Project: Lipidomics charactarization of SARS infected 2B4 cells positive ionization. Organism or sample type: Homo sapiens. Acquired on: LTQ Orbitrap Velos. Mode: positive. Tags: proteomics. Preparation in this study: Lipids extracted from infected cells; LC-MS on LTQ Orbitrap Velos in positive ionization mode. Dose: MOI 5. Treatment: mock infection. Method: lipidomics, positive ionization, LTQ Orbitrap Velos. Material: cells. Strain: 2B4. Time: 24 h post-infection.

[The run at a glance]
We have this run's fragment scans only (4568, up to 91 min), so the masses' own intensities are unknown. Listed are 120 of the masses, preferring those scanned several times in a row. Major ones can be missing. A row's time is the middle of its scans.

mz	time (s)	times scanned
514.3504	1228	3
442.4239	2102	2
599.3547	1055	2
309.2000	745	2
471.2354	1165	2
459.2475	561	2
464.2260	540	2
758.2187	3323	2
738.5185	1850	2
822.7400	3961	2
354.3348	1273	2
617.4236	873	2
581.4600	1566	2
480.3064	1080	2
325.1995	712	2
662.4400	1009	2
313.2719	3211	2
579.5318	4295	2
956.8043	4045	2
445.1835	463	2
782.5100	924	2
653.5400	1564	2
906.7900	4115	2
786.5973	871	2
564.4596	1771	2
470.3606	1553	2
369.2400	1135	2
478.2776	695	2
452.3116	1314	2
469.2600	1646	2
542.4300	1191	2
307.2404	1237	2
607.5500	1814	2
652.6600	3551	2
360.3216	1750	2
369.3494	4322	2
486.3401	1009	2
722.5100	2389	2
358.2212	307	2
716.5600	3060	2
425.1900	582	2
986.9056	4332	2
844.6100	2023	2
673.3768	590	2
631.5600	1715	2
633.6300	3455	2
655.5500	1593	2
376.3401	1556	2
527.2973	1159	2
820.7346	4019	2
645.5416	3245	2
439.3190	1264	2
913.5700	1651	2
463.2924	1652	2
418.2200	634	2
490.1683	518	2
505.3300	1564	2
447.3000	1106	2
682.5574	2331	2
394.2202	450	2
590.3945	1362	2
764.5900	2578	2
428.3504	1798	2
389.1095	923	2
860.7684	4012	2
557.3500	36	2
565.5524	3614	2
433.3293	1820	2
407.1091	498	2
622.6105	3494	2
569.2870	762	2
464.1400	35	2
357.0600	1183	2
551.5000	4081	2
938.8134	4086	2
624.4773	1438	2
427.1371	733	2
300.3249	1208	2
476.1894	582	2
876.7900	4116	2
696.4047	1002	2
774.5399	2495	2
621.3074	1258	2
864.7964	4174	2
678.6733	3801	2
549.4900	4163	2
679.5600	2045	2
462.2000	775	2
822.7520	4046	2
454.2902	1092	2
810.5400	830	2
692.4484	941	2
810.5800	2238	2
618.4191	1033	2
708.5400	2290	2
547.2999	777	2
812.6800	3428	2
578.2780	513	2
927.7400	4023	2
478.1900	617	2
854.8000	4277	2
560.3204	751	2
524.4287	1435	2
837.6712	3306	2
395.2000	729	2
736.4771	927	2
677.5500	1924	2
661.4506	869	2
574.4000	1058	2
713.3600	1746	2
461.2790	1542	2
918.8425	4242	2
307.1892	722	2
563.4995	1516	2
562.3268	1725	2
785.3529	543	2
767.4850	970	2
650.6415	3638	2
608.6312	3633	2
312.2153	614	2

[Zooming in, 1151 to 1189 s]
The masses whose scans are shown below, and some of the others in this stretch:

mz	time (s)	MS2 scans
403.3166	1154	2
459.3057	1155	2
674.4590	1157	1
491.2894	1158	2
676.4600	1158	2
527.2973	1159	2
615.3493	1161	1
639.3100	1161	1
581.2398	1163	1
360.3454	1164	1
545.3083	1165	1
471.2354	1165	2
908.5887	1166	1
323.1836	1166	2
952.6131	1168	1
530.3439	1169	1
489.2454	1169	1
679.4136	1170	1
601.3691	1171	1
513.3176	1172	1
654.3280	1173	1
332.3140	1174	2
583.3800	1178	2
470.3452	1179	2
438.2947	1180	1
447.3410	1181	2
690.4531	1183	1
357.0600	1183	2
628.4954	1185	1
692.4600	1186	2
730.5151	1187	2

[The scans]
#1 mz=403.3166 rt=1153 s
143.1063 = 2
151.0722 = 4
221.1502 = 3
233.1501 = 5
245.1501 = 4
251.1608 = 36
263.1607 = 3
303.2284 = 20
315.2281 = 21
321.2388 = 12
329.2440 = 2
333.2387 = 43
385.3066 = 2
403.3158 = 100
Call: Tentative formulas, best first: C24H44NaO3+, score 0.09. Low-mass fragments fit 143.1063 C8H15O2+.

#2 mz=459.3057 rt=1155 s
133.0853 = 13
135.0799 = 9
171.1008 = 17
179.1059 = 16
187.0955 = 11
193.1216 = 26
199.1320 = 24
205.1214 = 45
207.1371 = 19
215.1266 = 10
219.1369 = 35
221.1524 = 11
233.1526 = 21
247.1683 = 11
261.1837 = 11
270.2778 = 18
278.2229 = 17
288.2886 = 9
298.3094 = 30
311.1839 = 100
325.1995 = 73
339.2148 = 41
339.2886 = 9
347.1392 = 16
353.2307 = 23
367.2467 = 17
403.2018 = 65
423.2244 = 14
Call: Low-mass fragments fit 171.1008 C9H15O3+, 135.0799 C9H11O+, 133.0853 C6H13O3+.

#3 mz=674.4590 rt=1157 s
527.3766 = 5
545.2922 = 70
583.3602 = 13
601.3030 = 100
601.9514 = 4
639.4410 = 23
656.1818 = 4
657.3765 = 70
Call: Ion formula probably C39H64NO8+. This scan alone may not settle the call. Much of the strong signal is not assigned to this ion.

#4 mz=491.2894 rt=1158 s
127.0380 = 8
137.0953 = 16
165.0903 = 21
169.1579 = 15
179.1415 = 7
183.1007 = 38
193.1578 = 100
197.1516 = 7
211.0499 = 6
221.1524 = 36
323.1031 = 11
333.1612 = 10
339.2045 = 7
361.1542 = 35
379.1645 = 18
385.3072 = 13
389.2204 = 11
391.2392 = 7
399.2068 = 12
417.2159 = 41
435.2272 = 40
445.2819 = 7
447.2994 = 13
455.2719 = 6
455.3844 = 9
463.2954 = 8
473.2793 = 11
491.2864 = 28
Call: Tentative formulas, best first: C28H44O5P+, score 0.46. Losses from the precursor: H2O to 473.2793, CO2 to 447.2994, C4H8 to 435.2272.

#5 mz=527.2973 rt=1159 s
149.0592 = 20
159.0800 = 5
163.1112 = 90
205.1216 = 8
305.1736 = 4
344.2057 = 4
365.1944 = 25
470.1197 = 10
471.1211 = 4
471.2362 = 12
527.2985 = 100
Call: Ion C31H43O7+, likely [M+H]+ of C31H42O7; structure open. (p = 0.85).
Fragment ions: 149.0592 C9H9O2+; 159.0800 C11H11O+; 163.1112 C11H15O+; 205.1216 C13H17O2+; 305.1736 C18H25O4+; 365.1944 C20H29O6+; 471.2362 C27H35O7+ loss of C4H8; 527.2985 C31H43O7+ precursor
Possible structures (probability): CC(C)(C)c1cc(CCC(=O)OCC2(COC(=O)CCc3ccc(O)c(C(C)(C)C)c3)COC2)ccc1O as [M+H]+ (in silico) (0.17); CC(C)(C)c1cc(CCC(=O)OCC(CO)(CO)COC(=O)CCc2ccc(O)c(C(C)(C)C)c2)ccc1O as [M+H-H2O]+ (0.10); not listed (0.73)

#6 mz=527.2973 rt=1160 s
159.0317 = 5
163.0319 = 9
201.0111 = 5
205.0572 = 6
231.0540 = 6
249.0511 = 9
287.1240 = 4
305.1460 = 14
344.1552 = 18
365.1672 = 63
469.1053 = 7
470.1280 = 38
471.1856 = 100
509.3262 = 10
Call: Ion formula probably C31H43O7+. This scan alone may not settle the call. Much of the strong signal is not assigned to this ion.

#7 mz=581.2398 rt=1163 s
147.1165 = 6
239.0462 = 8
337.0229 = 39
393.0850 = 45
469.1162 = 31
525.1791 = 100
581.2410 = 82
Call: Tentative formulas, best first: C29H43O8P2+, score 0.19; C23H42NaO15+, score 0.13. Losses from the precursor: C4H8 to 525.1791. Low-mass fragments fit 147.1165 C11H15+.

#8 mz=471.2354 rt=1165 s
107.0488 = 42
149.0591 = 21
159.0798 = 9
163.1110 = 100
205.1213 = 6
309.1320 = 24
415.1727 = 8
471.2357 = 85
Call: Ion C27H35O7+, likely [M+H]+ of C27H34O7; structure open. (p = 0.76).
Fragment ions: 107.0488 C7H7O+; 149.0591 C9H9O2+; 159.0798 C11H11O+; 163.1110 C11H15O+; 205.1213 C13H17O2+; 309.1320 C16H21O6+; 415.1727 C23H27O7+ loss of C4H8; 471.2357 C27H35O7+ precursor
Possible structures for C27H34O7 [M+H]+ (probability): CC(C)(C)c1cc(CCC(=O)OCC2(COC(=O)CCc3ccc(O)cc3)COC2)ccc1O (in silico) (0.17); not listed (0.83)

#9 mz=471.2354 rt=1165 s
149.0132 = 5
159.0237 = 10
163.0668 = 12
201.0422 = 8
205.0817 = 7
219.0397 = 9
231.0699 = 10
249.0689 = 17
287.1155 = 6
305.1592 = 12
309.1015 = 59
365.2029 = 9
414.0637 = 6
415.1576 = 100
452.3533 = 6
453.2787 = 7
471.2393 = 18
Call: The ion is C27H35O7+. This scan alone may not settle the call. Much of the strong signal is not assigned to this ion.

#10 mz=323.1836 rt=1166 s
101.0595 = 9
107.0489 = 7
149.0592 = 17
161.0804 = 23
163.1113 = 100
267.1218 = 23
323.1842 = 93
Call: Ion formula probably C18H27O5+. (p = 0.60).
Fragment ions: 101.0595 C5H9O2+; 107.0489 C7H7O+; 149.0592 C9H9O2+; 161.0804 C7H13O4+; 163.1113 C11H15O+; 267.1218 C14H19O5+ loss of C4H8; 323.1842 C18H27O5+ precursor
Possible structures for C18H26O5 [M+H]+ (probability): CC(C)(C)c1cc(CCC(=O)OCC2(CO)COC2)ccc1O (in silico) (0.14); not listed (0.86)

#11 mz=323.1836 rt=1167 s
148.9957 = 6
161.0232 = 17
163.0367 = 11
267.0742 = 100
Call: Ion formula probably C18H27O5+. This scan alone may not settle the call. Much of the strong signal is not assigned to this ion.

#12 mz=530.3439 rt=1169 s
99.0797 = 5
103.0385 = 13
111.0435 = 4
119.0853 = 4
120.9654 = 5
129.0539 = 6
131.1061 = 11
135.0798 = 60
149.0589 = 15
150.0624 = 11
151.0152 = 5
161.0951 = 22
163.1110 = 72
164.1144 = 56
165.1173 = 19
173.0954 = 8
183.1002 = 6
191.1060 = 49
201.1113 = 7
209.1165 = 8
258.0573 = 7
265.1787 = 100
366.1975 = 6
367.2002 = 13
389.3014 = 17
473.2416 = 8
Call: Low-mass fragments fit 163.1110 C11H15O+, 135.0798 C9H11O+, 131.1061 C7H15O2+, 103.0385 C4H7O3+.

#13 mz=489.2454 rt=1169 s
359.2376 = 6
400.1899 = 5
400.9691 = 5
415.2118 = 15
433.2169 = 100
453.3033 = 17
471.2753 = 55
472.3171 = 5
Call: Ion formula probably C27H37O8+. This ion alone may not settle the call. Much of the strong signal is not assigned to this ion.

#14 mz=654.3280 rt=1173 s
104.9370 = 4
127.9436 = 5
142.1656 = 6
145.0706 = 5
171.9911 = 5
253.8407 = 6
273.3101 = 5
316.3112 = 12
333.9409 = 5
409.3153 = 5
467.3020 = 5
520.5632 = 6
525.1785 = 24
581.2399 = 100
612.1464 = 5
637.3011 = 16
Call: Ion formula probably C33H54NO8P2+. (p = 0.58).
Fragment ions: 171.9911 C2H8NO4P2+; 467.3020 C23H49O5P2+; 525.1785 C25H35O8P2+; 581.2399 C29H43O8P2+ loss of C4H11N; 637.3011 C33H51O8P2+ loss of NH3
Possible structures for C33H50O8P2 [M+NH4]+ (probability): CC(C)(C)c1ccc(OP2(=O)OCC3(CO2)COP(=O)(Oc2ccc(C(C)(C)C)cc2C(C)(C)C)OC3)c(C(C)(C)C)c1 (0.33); not listed (0.67)

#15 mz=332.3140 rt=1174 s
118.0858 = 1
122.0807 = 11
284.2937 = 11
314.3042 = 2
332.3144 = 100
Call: Ion formula probably C19H42NO3+. (p = 0.62).
Fragment ions: 118.0858 C5H12NO2+; 122.0807 C4H12NO3+; 284.2937 C18H38NO+ loss of CH4O2; 314.3042 C19H40NO2+ loss of H2O; 332.3144 C19H42NO3+ precursor

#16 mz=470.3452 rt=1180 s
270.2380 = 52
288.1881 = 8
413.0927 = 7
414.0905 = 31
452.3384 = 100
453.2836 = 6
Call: Ion formula probably C26H48NO6+.

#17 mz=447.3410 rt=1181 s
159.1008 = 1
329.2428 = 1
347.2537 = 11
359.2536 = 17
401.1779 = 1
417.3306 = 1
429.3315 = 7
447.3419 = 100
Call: C23H47N2O6+ fits the precursor's mass; [M+H]+ of C23H46N2O6. Structure not assigned.
Fragment ions: 159.1008 C8H15O3+; 329.2428 C17H33N2O4+; 347.2537 C17H35N2O5+; 359.2536 C18H35N2O5+ loss of C5H12O; 417.3306 C22H45N2O5+ loss of CH2O; 429.3315 C23H45N2O5+ loss of H2O; 447.3419 C23H47N2O6+ precursor

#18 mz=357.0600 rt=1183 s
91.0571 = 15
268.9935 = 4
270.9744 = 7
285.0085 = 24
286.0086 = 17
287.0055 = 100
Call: Likely inorganic or metal-containing ion. This scan alone may not settle the call. (p = 0.78)

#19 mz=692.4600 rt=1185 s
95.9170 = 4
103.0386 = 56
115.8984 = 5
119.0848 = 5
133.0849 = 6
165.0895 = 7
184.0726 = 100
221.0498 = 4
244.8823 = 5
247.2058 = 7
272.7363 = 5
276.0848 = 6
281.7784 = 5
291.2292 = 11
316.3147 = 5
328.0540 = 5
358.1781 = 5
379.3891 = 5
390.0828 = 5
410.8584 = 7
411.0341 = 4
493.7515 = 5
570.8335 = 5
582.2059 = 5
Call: The ion is best explained as C39H67NO7P+.
Fragment ions: 103.0386 C4H7O3+; 119.0848 C9H11+; 165.0895 C10H13O2+; 184.0726 C5H15NO4P+; 247.2058 C17H27O+; 358.1781 C24H24NO2+

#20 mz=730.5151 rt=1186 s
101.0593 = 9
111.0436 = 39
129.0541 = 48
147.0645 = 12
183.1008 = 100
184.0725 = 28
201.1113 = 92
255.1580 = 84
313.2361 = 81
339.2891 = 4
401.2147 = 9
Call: Low-mass fragments fit 129.0541 C6H9O3+, 111.0436 C6H7O2+, 101.0593 C5H9O2+.

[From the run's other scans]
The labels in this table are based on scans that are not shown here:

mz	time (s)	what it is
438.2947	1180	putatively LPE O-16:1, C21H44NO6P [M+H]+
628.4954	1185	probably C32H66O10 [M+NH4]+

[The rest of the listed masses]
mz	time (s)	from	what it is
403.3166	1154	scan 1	unknown
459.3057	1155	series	probably a PEG-type polymer or detergent, one of a series 44.026 Da apart in neutral mass
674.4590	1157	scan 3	tentatively C39H64NO8+ (the spectrum may be mixed)
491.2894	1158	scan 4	unknown
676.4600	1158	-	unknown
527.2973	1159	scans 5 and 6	probably C31H42O7 [M+H]+
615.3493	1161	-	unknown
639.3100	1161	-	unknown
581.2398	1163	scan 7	unknown
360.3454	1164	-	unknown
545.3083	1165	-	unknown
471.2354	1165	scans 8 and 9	probably C27H34O7 [M+H]+
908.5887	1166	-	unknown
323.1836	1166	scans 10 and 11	tentatively C18H27O5+
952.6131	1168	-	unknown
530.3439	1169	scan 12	unknown
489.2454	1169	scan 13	tentatively C27H37O8+ (the spectrum may be mixed)
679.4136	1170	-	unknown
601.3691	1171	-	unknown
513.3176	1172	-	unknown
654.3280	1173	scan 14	tentatively C33H54NO8P2+
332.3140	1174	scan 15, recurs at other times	tentatively C19H42NO3+ (perhaps background, or a peak's tail)
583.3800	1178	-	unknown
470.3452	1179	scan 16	tentatively C26H48NO6+
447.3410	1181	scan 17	probably C23H46N2O6 [M+H]+
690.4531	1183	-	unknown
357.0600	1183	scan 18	probably an inorganic or metal-containing ion
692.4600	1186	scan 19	C39H67NO7P+
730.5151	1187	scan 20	unknown